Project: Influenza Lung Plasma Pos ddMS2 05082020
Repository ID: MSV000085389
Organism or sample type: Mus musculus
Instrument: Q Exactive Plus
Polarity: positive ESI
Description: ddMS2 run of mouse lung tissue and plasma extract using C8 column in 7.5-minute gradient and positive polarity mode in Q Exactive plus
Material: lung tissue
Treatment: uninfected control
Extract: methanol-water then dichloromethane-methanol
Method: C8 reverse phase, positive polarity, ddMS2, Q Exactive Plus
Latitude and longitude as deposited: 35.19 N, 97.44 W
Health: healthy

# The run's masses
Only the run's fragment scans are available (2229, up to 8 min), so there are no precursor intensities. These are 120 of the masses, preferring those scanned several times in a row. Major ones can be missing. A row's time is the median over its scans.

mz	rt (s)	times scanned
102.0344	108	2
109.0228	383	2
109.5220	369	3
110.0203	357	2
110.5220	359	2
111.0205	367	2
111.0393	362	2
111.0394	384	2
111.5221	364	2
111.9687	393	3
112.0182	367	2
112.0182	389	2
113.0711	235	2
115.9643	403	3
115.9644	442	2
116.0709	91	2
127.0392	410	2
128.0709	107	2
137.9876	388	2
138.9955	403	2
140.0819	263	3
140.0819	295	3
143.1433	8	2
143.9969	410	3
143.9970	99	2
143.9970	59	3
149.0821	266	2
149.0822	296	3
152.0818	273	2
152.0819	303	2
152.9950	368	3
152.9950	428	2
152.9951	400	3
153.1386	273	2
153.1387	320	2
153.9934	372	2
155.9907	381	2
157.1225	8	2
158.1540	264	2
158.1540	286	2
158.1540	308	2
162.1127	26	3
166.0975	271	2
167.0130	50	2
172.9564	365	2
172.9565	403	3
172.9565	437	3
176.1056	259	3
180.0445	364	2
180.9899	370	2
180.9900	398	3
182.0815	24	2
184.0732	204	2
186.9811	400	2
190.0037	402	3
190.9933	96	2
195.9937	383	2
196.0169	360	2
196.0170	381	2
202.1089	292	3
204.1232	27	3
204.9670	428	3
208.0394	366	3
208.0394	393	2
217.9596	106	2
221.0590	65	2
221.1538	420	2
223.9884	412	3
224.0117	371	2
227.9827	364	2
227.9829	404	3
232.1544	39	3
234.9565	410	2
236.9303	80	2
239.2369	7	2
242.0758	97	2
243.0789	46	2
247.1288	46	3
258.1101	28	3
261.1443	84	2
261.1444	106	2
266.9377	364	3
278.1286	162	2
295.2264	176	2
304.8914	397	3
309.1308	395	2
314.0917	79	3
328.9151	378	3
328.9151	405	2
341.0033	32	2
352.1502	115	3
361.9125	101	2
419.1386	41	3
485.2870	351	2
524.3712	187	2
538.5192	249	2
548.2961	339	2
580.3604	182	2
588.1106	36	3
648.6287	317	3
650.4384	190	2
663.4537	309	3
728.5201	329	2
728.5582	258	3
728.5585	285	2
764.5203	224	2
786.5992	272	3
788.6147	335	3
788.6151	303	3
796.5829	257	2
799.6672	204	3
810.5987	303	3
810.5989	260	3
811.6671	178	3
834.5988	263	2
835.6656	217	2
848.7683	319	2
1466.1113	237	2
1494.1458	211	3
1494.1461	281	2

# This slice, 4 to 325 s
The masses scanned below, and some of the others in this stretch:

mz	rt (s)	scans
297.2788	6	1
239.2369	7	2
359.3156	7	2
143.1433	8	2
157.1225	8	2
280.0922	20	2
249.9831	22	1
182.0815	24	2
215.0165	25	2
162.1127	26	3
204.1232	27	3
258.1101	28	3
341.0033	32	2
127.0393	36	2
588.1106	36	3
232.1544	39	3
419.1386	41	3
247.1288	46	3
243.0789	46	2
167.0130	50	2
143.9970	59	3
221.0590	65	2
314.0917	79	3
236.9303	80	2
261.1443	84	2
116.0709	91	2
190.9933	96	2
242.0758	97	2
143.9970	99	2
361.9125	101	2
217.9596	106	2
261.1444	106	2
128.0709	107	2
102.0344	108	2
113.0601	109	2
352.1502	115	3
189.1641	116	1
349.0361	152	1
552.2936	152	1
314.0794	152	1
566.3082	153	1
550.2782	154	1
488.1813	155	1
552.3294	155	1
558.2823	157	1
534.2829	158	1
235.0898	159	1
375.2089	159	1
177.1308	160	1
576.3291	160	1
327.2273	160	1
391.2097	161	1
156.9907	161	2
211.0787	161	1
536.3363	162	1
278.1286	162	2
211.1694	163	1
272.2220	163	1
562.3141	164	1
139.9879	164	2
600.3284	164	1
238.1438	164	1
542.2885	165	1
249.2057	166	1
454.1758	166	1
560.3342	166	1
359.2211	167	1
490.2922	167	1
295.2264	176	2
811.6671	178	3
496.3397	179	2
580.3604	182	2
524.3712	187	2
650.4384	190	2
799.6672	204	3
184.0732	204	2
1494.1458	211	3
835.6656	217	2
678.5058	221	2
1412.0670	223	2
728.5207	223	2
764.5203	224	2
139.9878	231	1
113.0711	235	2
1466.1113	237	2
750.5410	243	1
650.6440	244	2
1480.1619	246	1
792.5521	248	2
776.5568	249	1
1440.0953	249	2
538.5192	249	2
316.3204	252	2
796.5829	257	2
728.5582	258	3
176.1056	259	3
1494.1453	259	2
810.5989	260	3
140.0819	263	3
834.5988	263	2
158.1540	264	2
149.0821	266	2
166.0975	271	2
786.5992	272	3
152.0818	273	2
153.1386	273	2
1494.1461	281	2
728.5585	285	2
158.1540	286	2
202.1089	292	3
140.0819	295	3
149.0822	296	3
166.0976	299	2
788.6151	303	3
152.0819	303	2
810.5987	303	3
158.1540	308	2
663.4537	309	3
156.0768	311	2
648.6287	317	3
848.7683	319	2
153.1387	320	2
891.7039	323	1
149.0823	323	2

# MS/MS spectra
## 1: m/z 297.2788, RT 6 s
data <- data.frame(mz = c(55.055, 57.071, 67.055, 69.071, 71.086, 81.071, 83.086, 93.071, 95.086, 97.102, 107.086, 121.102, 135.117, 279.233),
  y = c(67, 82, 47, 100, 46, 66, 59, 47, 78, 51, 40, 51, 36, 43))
A weak lead: FA 18:1 methyl ester, C19H36O2, [M+H]+.
Peaks: 135.117 = C10H15+ | 121.102 = C9H13+ | 107.086 = C8H11+ | 97.102 = C7H13+ | 95.086 = C7H11+ | 93.071 = C7H9+ | 83.086 = C6H11+ | 81.071 = C6H9+ | 71.086 = C5H11+ | 69.071 = C5H9+ | 67.055 = C5H7+ | 57.071 = C4H9+ | 55.055 = C4H7+

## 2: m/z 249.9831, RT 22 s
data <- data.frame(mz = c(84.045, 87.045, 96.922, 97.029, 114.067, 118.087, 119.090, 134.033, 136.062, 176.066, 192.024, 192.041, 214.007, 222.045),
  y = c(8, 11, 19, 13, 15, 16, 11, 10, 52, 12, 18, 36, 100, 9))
Mass differences fit HCl to 214.007. Formula: undetermined. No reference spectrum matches.

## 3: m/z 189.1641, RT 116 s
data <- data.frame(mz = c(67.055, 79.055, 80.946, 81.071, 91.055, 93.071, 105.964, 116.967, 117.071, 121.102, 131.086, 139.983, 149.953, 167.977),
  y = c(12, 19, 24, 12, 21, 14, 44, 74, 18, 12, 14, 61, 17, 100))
Best ion formula, uncertain: C14H21+. The call may need more than this one scan. Some main peaks are unassigned, so the spectrum may be mixed.

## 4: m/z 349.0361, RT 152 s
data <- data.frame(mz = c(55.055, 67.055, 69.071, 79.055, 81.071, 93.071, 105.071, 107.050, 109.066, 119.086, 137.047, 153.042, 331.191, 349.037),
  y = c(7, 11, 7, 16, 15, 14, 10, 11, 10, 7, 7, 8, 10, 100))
Fragments with one fitting formula: 119.086 C9H11+, 109.066 C7H9O+, 107.050 C7H7O+, 105.071 C8H9+, 93.071 C7H9+, 81.071 C6H9+, 79.055 C6H7+, 69.071 C5H9+, 67.055 C5H7+, 55.055 C4H7+. Ranked ion formulas (unconfirmed): C10H14N4O6PS+, score 0.11. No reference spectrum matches.

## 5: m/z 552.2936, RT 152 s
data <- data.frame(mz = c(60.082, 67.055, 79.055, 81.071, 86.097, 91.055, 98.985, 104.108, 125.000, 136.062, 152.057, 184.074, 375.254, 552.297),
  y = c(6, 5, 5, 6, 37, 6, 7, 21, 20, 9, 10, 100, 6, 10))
Fragments with one fitting formula: 104.108 C5H14NO+, 91.055 C7H7+, 86.097 C5H12N+, 81.071 C6H9+, 67.055 C5H7+, 60.082 C3H10N+. Ranked ion formulas (unconfirmed): C30H43NNaO7+, score 0.11. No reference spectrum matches.

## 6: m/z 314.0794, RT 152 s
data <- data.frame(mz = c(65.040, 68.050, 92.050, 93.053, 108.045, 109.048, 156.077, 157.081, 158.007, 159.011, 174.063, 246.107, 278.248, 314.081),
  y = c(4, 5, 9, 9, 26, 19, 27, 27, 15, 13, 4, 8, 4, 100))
Fragments with one fitting formula: 156.077 C6H10N3O2+, 108.045 C6H6NO+, 92.050 C6H6N+, 68.050 C4H6N+, 65.040 C5H5+. Formula: undetermined. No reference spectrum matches.

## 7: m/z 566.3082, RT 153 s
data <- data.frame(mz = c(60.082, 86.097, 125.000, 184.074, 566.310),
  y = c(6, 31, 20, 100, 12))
Best ion formula, uncertain: C24H50NNaO10P+. Another ion of the same compound would help confirm this.
Peaks: 566.310 = C24H50NNaO10P+ (precursor) | 86.097 = C5H12N+ | 60.082 = C3H10N+

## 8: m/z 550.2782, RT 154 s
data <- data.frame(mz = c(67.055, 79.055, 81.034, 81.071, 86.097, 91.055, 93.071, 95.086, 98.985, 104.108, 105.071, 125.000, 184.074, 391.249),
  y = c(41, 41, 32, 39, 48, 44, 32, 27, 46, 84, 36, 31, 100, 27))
Ranked ion formulas (unconfirmed): C25H45NO10P+, score 0.64. Assuming C25H45NO10P+: fragments: 391.249 C23H35O5+, 184.074 C5H15NO4P+, 125.000 C2H6O4P+, 105.071 C8H9+, 104.108 C5H14NO+, 98.985 H4O4P+, 95.086 C7H11+, 93.071 C7H9+, 91.055 C7H7+, 86.097 C5H12N+, 81.071 C6H9+, 81.034 C5H5O+, 79.055 C6H7+, 67.055 C5H7+. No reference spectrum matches.

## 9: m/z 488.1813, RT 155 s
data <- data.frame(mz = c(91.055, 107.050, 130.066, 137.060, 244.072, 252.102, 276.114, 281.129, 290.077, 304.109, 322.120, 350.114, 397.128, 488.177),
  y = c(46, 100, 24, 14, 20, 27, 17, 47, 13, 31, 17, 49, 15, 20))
C27H26N3O6+; most likely C27H25N3O6 as [M+H]+. No structure assigned.
Peaks: 397.128 = C20H19N3O6+• | 350.114 = C19H16N3O4+ | 322.120 = C18H16N3O3+ | 304.109 = C18H14N3O2+ | 281.129 = C17H17N2O2+ | 276.114 = C17H14N3O+ | 252.102 = C16H14NO2+ | 244.072 = C12H10N3O3+ | 137.060 = C8H9O2+ | 130.066 = C9H8N+ | 107.050 = C7H7O+ | 91.055 = C7H7+

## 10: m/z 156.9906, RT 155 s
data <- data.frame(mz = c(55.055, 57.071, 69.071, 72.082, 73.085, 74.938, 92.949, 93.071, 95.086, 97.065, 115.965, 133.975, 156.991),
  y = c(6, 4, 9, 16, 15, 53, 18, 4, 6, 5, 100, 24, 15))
Reads as inorganic or metal-containing ion.

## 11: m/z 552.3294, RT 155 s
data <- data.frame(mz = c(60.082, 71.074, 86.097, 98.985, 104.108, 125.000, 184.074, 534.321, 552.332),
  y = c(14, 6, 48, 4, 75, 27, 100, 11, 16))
A weak lead: LPC 18:2;O2, C26H50NO9P, [M+H]+.
Peaks: 552.332 = C26H51NO9P+ (precursor) | 534.321 = C26H49NO8P+ | 184.074 = C5H15NO4P+ | 125.000 = C2H6O4P+ | 104.108 = C5H14NO+ | 98.985 = H4O4P+ | 86.097 = C5H12N+ | 60.082 = C3H10N+

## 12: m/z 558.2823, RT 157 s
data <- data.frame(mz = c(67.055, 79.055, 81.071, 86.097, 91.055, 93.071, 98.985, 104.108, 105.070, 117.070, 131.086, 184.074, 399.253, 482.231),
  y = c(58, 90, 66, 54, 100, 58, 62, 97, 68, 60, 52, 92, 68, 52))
Ranked ion formulas (unconfirmed): C27H45NO9P+, score 0.79. If right, neutral C27H44NO9P, [M+H]+. Assuming C27H45NO9P+: fragment formulas: 482.231 C24H37NO7P+, 399.253 C18H40O7P+, 184.074 C5H15NO4P+, 131.086 C10H11+, 117.070 C9H9+, 105.070 C8H9+, 104.108 C5H14NO+, 98.985 H4O4P+, 93.071 C7H9+, 91.055 C7H7+, 86.097 C5H12N+, 81.071 C6H9+, 79.055 C6H7+, 67.055 C5H7+. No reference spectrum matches.

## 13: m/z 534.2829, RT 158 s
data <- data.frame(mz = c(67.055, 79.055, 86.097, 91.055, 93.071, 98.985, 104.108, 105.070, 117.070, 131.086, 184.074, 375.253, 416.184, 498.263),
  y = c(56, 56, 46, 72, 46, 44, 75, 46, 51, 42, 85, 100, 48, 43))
Best ion formula, uncertain: C25H45NO9P+. Another ion of the same compound would help confirm this.
Peaks: 498.263 = C25H41NO7P+ | 416.184 = C19H31NO7P+ | 375.253 = C23H35O4+ | 184.074 = C5H15NO4P+ | 131.086 = C10H11+ | 117.070 = C9H9+ | 105.070 = C8H9+ | 104.108 = C5H14NO+ | 98.985 = H4O4P+ | 93.071 = C7H9+ | 91.055 = C7H7+ | 86.097 = C5H12N+ | 79.055 = C6H7+ | 67.055 = C5H7+

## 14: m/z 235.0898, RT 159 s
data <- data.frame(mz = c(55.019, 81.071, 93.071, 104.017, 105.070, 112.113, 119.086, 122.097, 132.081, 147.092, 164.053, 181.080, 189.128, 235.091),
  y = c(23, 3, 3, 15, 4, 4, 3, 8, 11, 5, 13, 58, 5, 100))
C12H15N2OS+; most likely C12H14N2OS as [M+H]+. No structure assigned.
Peaks: 235.091 = C12H15N2OS+ (precursor) | 181.080 = C9H13N2S+ | 164.053 = C9H10NS+ | 147.092 = C9H11N2+ | 132.081 = C9H10N+ | 122.097 = C8H12N+ | 119.086 = C9H11+ | 105.070 = C8H9+ | 104.017 = C3H6NOS+ | 93.071 = C7H9+ | 81.071 = C6H9+ | 55.019 = C3H3O+
Possible structures for C12H14N2OS [M+H]+ (probability): 2-(2,6-dimethylphenyl)imino-1,3-thiazinan-4-one, Cc1cccc(C)c1N=C1NC(=O)CCS1, p=0.28 | 2-(2,4-dimethylphenyl)imino-1,3-thiazinan-4-one, Cc1ccc(N=C2NC(=O)CCS2)c(C)c1, p=0.18 | not listed, p=0.54

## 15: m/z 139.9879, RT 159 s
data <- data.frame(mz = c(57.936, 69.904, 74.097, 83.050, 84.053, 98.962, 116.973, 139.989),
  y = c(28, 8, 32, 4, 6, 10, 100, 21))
Reads as inorganic or metal-containing ion.

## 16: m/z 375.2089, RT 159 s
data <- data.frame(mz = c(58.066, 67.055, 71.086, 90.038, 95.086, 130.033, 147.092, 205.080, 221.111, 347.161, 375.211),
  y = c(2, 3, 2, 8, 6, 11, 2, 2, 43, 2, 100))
Fragments with one fitting formula: 95.086 C7H11+, 71.086 C5H11+, 67.055 C5H7+. Ranked ion formulas (unconfirmed): C21H31N2O2S+, score 0.31. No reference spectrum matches.

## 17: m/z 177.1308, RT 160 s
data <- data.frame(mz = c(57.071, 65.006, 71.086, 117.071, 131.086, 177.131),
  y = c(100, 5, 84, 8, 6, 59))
C9H21OS+; most likely C9H20OS as [M+H]+. No structure assigned.
Peaks: 177.131 = C9H21OS+ (precursor) | 71.086 = C5H11+ | 65.006 = CH5OS+ | 57.071 = C4H9+

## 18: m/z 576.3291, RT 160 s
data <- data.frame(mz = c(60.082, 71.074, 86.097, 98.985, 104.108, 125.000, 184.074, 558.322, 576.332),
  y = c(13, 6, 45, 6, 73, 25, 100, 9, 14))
C28H51NO9P+; most likely C28H50NO9P as [M+H]+. No structure assigned.
Peaks: 576.332 = C28H51NO9P+ (precursor) | 558.322 = C28H49NO8P+ | 184.074 = C5H15NO4P+ | 125.000 = C2H6O4P+ | 104.108 = C5H14NO+ | 98.985 = H4O4P+ | 86.097 = C5H12N+ | 60.082 = C3H10N+

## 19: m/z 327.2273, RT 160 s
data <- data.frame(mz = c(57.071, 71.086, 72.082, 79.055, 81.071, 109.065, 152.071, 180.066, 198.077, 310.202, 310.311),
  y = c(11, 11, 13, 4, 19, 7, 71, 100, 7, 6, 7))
C17H31N2O4+; most likely C17H27NO4 as [M+NH4]+. No structure assigned.
Peaks: 310.202 = C17H28NO4+ | 198.077 = C9H12NO4+ | 152.071 = C8H10NO2+ | 109.065 = C7H9O+ | 81.071 = C6H9+ | 79.055 = C6H7+ | 72.082 = C4H10N+ | 71.086 = C5H11+ | 57.071 = C4H9+

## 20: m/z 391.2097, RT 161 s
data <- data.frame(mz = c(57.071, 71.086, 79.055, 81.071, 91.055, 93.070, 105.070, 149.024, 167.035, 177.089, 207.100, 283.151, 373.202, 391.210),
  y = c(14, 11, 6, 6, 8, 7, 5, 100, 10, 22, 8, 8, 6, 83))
Best ion formula, uncertain: C20H32NaO6+.
Peaks: 391.210 = C20H32NaO6+ (precursor) | 373.202 = C20H30NaO5+ | 207.100 = C10H16NaO3+ | 177.089 = C9H14NaO2+ | 167.035 = C8H7O4+ | 149.024 = C8H5O3+ | 105.070 = C8H9+ | 93.070 = C7H9+ | 91.055 = C7H7+ | 81.071 = C6H9+ | 79.055 = C6H7+ | 71.086 = C5H11+ | 57.071 = C4H9+

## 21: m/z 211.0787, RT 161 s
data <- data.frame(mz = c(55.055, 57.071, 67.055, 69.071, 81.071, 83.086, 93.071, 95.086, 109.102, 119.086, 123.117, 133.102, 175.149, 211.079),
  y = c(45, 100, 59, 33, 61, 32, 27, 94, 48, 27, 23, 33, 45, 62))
Best ion formula, uncertain: C11H15O2S+.
Peaks: 211.079 = C11H15O2S+ (precursor) | 133.102 = C10H13+ | 123.117 = C9H15+ | 119.086 = C9H11+ | 109.102 = C8H13+ | 95.086 = C7H11+ | 93.071 = C7H9+ | 83.086 = C6H11+ | 81.071 = C6H9+ | 69.071 = C5H9+ | 67.055 = C5H7+ | 57.071 = C4H9+ | 55.055 = C4H7+

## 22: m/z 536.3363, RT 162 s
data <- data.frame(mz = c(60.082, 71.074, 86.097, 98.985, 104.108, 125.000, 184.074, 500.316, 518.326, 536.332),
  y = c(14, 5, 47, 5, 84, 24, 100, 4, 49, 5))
A weak lead: LPC 18:2;O, C26H50NO8P, [M+H]+.
Peaks: 536.332 = C26H51NO8P+ (precursor) | 518.326 = C26H49NO7P+ | 500.316 = C26H47NO6P+ | 184.074 = C5H15NO4P+ | 125.000 = C2H6O4P+ | 104.108 = C5H14NO+ | 98.985 = H4O4P+ | 86.097 = C5H12N+ | 60.082 = C3H10N+

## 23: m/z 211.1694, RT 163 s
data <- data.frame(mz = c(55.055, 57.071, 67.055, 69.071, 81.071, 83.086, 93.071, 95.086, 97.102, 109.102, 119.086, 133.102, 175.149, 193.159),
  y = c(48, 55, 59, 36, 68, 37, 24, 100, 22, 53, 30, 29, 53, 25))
Likely the lipid FA 13:1;O (C13H24O3, [M+H-H2O]+).
Peaks: 193.159 = C13H21O+ | 175.149 = C13H19+ | 133.102 = C10H13+ | 109.102 = C8H13+ | 97.102 = C7H13+ | 95.086 = C7H11+ | 93.071 = C7H9+ | 83.086 = C6H11+ | 81.071 = C6H9+ | 69.071 = C5H9+ | 67.055 = C5H7+ | 57.071 = C4H9+ | 55.055 = C4H7+

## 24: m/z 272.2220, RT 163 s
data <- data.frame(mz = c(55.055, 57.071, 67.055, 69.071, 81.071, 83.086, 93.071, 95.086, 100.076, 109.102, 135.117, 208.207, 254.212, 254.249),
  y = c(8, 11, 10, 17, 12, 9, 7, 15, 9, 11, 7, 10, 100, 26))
[M+H]+ of C15H29NO3; a weak lead is Gly-C13:0, CCCCCCCCCCCCC(=O)NCC(=O)O or something close to it.
Peaks: 254.212 = C15H28NO2+ | 208.207 = C14H26N+ | 135.117 = C10H15+ | 109.102 = C8H13+ | 100.076 = C5H10NO+ | 95.086 = C7H11+ | 93.071 = C7H9+ | 83.086 = C6H11+ | 81.071 = C6H9+ | 69.071 = C5H9+ | 67.055 = C5H7+ | 57.071 = C4H9+ | 55.055 = C4H7+

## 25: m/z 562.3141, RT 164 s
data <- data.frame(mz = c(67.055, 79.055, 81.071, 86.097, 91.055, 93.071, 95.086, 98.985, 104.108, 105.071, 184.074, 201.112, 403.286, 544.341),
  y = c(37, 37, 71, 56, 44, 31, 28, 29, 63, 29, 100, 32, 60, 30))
Ranked ion formulas (unconfirmed): C27H49NO9P+, score 0.73. If right, neutral C27H48NO9P, [M+H]+. Assuming C27H49NO9P+: assigned product ions: 403.286 C25H39O4+, 201.112 C10H17O4+, 184.074 C5H15NO4P+, 105.071 C8H9+, 104.108 C5H14NO+, 98.985 H4O4P+, 95.086 C7H11+, 93.071 C7H9+, 91.055 C7H7+, 86.097 C5H12N+, 81.071 C6H9+, 79.055 C6H7+, 67.055 C5H7+. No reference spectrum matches.

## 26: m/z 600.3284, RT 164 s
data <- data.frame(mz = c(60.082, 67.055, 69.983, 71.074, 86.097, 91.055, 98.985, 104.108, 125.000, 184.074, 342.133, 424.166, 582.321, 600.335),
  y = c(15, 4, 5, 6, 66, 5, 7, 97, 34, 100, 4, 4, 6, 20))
C30H51NO9P+; most likely C30H50NO9P as [M+H]+. No structure assigned. Class: Glycerophospholipids.
Peaks: 600.335 = C30H51NO9P+ (precursor) | 582.321 = C30H49NO8P+ | 342.133 = C12H25NO8P+ | 184.074 = C5H15NO4P+ | 125.000 = C2H6O4P+ | 104.108 = C5H14NO+ | 98.985 = H4O4P+ | 91.055 = C7H7+ | 86.097 = C5H12N+ | 67.055 = C5H7+ | 60.082 = C3H10N+

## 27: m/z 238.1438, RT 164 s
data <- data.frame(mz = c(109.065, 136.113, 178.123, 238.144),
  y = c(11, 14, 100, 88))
C13H20NO3+; most likely C13H19NO3 as [M+H]+. No structure assigned.
Peaks: 238.144 = C13H20NO3+ (precursor) | 178.123 = C11H16NO+ | 136.113 = C9H14N+ | 109.065 = C7H9O+

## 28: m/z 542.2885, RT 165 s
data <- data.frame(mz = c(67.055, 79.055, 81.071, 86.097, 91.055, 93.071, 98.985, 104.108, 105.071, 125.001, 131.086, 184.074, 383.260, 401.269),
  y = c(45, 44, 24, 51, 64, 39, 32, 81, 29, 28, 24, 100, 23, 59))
Best ion formula, uncertain: C27H45NO8P+.
Peaks: 184.074 = C5H15NO4P+ | 131.086 = C10H11+ | 125.001 = C2H6O4P+ | 105.071 = C8H9+ | 104.108 = C5H14NO+ | 98.985 = H4O4P+ | 93.071 = C7H9+ | 91.055 = C7H7+ | 86.097 = C5H12N+ | 81.071 = C6H9+ | 79.055 = C6H7+ | 67.055 = C5H7+

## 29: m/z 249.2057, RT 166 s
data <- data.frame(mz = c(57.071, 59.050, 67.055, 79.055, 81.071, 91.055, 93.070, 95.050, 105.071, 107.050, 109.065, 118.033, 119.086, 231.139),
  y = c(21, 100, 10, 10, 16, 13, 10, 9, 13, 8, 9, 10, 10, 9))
C13H29O4+; most likely C13H28O4 as [M+H]+. No structure assigned.
Peaks: 119.086 = C9H11+ | 109.065 = C7H9O+ | 105.071 = C8H9+ | 95.050 = C6H7O+ | 93.070 = C7H9+ | 91.055 = C7H7+ | 81.071 = C6H9+ | 79.055 = C6H7+ | 67.055 = C5H7+ | 59.050 = C3H7O+ | 57.071 = C4H9+

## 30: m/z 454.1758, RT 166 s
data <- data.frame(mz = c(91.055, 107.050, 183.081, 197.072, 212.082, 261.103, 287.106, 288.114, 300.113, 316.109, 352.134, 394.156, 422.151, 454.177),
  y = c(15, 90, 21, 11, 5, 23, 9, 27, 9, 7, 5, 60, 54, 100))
C27H24N3O4+; most likely C27H23N3O4 as [M+H]+. No structure assigned.
Peaks: 454.177 = C27H24N3O4+ (precursor) | 422.151 = C26H20N3O3+ | 394.156 = C25H20N3O2+ | 352.134 = C24H18NO2+ | 316.109 = C19H14N3O2+ | 288.114 = C18H14N3O+ | 287.106 = C15H15N2O4+ | 261.103 = C17H13N2O+ | 212.082 = C12H10N3O+ | 197.072 = C12H9N2O+ | 183.081 = C13H11O+ | 107.050 = C7H7O+ | 91.055 = C7H7+
Possible structures for C27H23N3O4 [M+H]+ (probability): COC1(Cc2ccc(O)cc2)N=C2C(Cc3ccccc3)=NC(c3ccc(O)cc3)=CN2C1=O (in silico), p=0.20 | not listed, p=0.80

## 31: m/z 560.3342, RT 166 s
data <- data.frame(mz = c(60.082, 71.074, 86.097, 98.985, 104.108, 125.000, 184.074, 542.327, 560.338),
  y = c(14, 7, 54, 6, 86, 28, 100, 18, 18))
C28H51NO8P+; most likely C28H50NO8P as [M+H]+. No structure assigned.
Peaks: 560.338 = C28H51NO8P+ (precursor) | 542.327 = C28H49NO7P+ | 184.074 = C5H15NO4P+ | 125.000 = C2H6O4P+ | 104.108 = C5H14NO+ | 98.985 = H4O4P+ | 86.097 = C5H12N+ | 60.082 = C3H10N+

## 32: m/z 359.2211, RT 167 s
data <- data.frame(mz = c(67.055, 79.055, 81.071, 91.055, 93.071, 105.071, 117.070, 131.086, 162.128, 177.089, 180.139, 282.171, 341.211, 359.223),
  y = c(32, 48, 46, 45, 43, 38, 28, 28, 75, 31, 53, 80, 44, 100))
Fragments with one fitting formula: 162.128 C11H16N+, 131.086 C10H11+, 117.070 C9H9+, 105.071 C8H9+, 93.071 C7H9+, 91.055 C7H7+, 81.071 C6H9+, 79.055 C6H7+, 67.055 C5H7+. Formula: undetermined. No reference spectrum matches.

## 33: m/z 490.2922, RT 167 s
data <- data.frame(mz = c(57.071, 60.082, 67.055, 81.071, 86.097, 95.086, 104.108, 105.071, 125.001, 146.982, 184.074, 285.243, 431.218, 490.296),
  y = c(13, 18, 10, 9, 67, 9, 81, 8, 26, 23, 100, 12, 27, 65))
Best ion formula, uncertain: C22H46NNaO7P+. Another ion of the same compound would help confirm this.
Peaks: 490.296 = C22H46NNaO7P+ (precursor) | 431.218 = C19H37NaO7P+ | 285.243 = C17H33O3+ | 146.982 = C2H5NaO4P+ | 105.071 = C8H9+ | 104.108 = C5H14NO+ | 95.086 = C7H11+ | 86.097 = C5H12N+ | 81.071 = C6H9+ | 67.055 = C5H7+ | 60.082 = C3H10N+ | 57.071 = C4H9+

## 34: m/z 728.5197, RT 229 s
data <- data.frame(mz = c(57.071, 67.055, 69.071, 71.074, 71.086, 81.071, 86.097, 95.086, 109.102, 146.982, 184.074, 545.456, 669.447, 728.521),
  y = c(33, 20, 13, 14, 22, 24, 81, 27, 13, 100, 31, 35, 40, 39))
C38H76NNaO8P+; most likely C38H76NO8P as [M+Na]+. No structure assigned. Class: Glycerophospholipids.
Peaks: 728.521 = C38H76NNaO8P+ (precursor) | 545.456 = C33H62NaO4+ | 146.982 = C2H5NaO4P+ | 109.102 = C8H13+ | 95.086 = C7H11+ | 86.097 = C5H12N+ | 81.071 = C6H9+ | 71.086 = C5H11+ | 69.071 = C5H9+ | 67.055 = C5H7+ | 57.071 = C4H9+

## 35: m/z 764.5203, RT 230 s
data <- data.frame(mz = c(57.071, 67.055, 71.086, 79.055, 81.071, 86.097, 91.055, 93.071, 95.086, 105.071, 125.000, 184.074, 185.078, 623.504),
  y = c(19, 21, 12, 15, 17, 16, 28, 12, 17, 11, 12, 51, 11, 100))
Composition C43H75NO8P+; not identified further.
Peaks: 184.074 = C5H15NO4P+ | 125.000 = C2H6O4P+ | 105.071 = C8H9+ | 95.086 = C7H11+ | 93.071 = C7H9+ | 91.055 = C7H7+ | 86.097 = C5H12N+ | 81.071 = C6H9+ | 79.055 = C6H7+ | 71.086 = C5H11+ | 67.055 = C5H7+ | 57.071 = C4H9+

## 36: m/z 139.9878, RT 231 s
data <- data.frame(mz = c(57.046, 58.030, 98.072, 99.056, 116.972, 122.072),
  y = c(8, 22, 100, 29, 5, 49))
Formula: undetermined. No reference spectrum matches.

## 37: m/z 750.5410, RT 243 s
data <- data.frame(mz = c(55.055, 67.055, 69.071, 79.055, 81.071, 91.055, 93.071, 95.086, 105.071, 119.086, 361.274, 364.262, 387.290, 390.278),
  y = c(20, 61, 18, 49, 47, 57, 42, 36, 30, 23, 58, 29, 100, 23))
Best ion formula, uncertain: C41H78NNaO7P+. Class: Glycerophospholipids. Another ion of the same compound would help confirm this.
Peaks: 119.086 = C9H11+ | 105.071 = C8H9+ | 95.086 = C7H11+ | 93.071 = C7H9+ | 91.055 = C7H7+ | 81.071 = C6H9+ | 79.055 = C6H7+ | 69.071 = C5H9+ | 67.055 = C5H7+ | 55.055 = C4H7+

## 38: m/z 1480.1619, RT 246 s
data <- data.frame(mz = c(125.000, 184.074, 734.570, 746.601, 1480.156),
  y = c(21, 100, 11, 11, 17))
A weak lead: SM 36:2;O2, C41H81N2O6P, [2M+Na]+. Another ion of the same compound would help confirm this.

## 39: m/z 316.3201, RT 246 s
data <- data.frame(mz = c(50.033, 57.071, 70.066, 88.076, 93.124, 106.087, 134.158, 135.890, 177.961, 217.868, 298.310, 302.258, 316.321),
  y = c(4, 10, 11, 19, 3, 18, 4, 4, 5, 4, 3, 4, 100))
C19H42NO2+; most likely C19H41NO2 as [M+H]+. No structure assigned. A better scan would help confirm this.
Peaks: 316.321 = C19H42NO2+ (precursor) | 106.087 = C4H12NO2+ | 88.076 = C4H10NO+ | 70.066 = C4H8N+ | 57.071 = C4H9+
Possible structures (probability): 2-[2-hydroxyethyl(pentadecyl)amino]ethanol, CCCCCCCCCCCCCCCN(CCO)CCO as [M+H]+, p=0.29 | FA 19:0, CCCCCCCCCCCCCCCCCCC(=O)O as [M+NH4]+, p=0.14 | Methyl stearate, CCCCCCCCCCCCCCCCCC(=O)OC as [M+NH4]+, p=0.11 | not listed, p=0.46

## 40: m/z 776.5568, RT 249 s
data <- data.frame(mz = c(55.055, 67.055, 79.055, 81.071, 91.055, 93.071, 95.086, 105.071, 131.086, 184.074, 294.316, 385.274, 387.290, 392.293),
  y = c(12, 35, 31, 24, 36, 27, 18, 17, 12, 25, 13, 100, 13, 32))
Best ion formula, uncertain: C45H79NO7P+.
Peaks: 392.293 = C24H40O4+• | 387.290 = C25H39O3+ | 294.316 = C20H40N+ | 184.074 = C5H15NO4P+ | 131.086 = C10H11+ | 105.071 = C8H9+ | 95.086 = C7H11+ | 93.071 = C7H9+ | 91.055 = C7H7+ | 81.071 = C6H9+ | 79.055 = C6H7+ | 67.055 = C5H7+ | 55.055 = C4H7+

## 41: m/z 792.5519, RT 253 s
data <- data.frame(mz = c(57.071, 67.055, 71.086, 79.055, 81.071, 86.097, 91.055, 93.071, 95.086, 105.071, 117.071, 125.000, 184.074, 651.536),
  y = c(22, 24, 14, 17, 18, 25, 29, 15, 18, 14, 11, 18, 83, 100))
Best ion formula, uncertain: C45H79NO8P+.
Peaks: 184.074 = C5H15NO4P+ | 125.000 = C2H6O4P+ | 117.071 = C9H9+ | 105.071 = C8H9+ | 95.086 = C7H11+ | 93.071 = C7H9+ | 91.055 = C7H7+ | 86.097 = C5H12N+ | 81.071 = C6H9+ | 79.055 = C6H7+ | 71.086 = C5H11+ | 67.055 = C5H7+ | 57.071 = C4H9+

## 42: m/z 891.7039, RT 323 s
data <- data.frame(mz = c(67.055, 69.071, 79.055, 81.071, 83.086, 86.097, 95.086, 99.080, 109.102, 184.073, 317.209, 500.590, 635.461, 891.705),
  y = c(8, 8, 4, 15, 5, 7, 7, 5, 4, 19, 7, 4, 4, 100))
Fragments with one fitting formula: 109.102 C8H13+, 95.086 C7H11+, 86.097 C5H12N+, 83.086 C6H11+, 81.071 C6H9+, 79.055 C6H7+, 69.071 C5H9+, 67.055 C5H7+. Formula: undetermined. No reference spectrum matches.

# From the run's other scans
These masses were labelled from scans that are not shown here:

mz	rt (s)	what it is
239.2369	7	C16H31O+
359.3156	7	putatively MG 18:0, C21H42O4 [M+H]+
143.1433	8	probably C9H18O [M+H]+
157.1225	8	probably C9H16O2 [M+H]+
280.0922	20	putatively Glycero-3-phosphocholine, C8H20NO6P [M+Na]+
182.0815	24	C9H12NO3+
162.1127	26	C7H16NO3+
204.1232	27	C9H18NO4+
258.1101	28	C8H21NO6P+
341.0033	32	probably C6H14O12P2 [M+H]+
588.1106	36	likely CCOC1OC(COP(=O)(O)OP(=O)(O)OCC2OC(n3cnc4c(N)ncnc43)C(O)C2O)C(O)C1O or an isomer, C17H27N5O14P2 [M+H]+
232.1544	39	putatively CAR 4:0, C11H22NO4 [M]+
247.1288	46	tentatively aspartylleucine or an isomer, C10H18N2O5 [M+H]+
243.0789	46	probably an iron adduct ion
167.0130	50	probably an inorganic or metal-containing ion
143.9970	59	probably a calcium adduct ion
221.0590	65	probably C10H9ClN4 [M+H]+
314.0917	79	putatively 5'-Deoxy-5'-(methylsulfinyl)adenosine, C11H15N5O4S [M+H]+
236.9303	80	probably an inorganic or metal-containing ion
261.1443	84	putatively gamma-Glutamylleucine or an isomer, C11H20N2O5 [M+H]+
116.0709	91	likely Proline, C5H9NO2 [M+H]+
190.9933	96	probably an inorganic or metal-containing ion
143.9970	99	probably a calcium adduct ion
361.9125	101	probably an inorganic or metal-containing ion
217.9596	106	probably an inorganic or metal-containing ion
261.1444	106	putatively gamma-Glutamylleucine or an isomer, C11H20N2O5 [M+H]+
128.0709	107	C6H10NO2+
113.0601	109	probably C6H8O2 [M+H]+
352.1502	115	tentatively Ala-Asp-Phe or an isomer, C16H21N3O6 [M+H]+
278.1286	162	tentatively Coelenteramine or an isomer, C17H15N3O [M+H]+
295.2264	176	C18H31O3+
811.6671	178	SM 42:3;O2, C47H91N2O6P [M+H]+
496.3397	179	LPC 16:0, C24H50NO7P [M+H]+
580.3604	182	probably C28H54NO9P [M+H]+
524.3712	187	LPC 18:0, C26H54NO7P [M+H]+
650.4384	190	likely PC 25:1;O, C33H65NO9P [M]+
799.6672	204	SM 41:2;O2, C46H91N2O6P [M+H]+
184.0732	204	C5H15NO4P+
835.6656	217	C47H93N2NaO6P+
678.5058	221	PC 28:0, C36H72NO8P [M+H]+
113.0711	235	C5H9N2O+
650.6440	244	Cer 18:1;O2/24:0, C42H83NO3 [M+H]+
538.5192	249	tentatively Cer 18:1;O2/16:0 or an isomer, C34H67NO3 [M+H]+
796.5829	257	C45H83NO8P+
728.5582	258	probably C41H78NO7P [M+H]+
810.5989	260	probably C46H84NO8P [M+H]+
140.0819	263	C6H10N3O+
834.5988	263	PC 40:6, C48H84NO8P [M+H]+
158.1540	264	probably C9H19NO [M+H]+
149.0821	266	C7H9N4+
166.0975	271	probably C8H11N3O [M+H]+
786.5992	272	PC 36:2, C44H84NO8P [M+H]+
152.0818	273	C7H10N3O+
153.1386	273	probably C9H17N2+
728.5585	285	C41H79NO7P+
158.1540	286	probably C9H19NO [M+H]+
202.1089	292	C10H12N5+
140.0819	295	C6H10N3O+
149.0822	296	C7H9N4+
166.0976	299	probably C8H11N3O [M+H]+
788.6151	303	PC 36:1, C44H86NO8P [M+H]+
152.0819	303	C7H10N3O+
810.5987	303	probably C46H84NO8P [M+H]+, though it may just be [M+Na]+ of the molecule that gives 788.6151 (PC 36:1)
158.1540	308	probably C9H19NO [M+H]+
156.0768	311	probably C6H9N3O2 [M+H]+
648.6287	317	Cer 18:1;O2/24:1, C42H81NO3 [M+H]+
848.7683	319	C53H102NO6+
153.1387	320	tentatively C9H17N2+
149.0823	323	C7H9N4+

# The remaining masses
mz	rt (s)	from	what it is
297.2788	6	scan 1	tentatively FA 18:1 methyl ester, C19H36O2 [M+H]+
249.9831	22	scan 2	no label
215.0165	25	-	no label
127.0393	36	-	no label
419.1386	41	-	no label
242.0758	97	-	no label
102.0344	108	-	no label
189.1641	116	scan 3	tentatively C14H21+ (the spectrum may be mixed)
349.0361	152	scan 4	no label
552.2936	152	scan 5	no label
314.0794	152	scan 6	no label
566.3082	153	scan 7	tentatively C24H50NNaO10P+
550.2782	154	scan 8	no label
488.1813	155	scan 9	probably C27H25N3O6 [M+H]+
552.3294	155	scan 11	tentatively LPC 18:2;O2, C26H50NO9P [M+H]+
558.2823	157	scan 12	no label
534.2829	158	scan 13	tentatively C25H45NO9P+
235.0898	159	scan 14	probably C12H14N2OS [M+H]+
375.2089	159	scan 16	no label
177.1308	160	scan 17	probably C9H20OS [M+H]+
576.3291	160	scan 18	probably C28H50NO9P [M+H]+
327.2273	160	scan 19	probably C17H27NO4 [M+NH4]+
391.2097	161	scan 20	tentatively C20H32NaO6+
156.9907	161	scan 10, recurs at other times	probably an inorganic or metal-containing ion (perhaps background, or a peak's tail)
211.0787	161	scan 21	tentatively C11H15O2S+
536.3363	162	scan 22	tentatively LPC 18:2;O, C26H50NO8P [M+H]+
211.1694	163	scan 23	likely FA 13:1;O, C13H24O3 [M+H-H2O]+
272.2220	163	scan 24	tentatively Gly-C13:0 or an isomer, C15H29NO3 [M+H]+
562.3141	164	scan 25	no label
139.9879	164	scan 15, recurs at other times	probably an inorganic or metal-containing ion (perhaps background, or a peak's tail)
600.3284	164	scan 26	probably C30H50NO9P [M+H]+
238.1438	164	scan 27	probably C13H19NO3 [M+H]+
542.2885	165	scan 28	tentatively C27H45NO8P+
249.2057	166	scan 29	probably C13H28O4 [M+H]+
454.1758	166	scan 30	probably C27H23N3O4 [M+H]+
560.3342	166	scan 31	probably C28H50NO8P [M+H]+
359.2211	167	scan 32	no label
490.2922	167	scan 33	tentatively C22H46NNaO7P+
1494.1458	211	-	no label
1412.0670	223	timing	probably [2M+H]+ of the molecule that gives 728.5207 (C38H76NO8P)
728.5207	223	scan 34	probably C38H76NO8P [M+Na]+
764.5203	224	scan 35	C43H75NO8P+
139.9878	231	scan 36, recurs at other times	no label (perhaps background, or a peak's tail)
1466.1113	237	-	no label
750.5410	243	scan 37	tentatively C41H78NNaO7P+
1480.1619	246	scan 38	tentatively SM 36:2;O2, C41H81N2O6P [2M+Na]+
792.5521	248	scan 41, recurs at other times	tentatively C45H79NO8P+ (perhaps background, or a peak's tail)
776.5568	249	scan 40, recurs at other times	tentatively C45H79NO7P+ (perhaps background, or a peak's tail)
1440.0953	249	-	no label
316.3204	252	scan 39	probably C19H41NO2 [M+H]+
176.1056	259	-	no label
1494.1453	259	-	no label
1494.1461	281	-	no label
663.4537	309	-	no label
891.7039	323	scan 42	no label

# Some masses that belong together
- At 223 s, 2 masses probably come from one molecule, C38H76NO8P: 728.5207 [M+Na]+ and 1412.0670 [2M+H]+.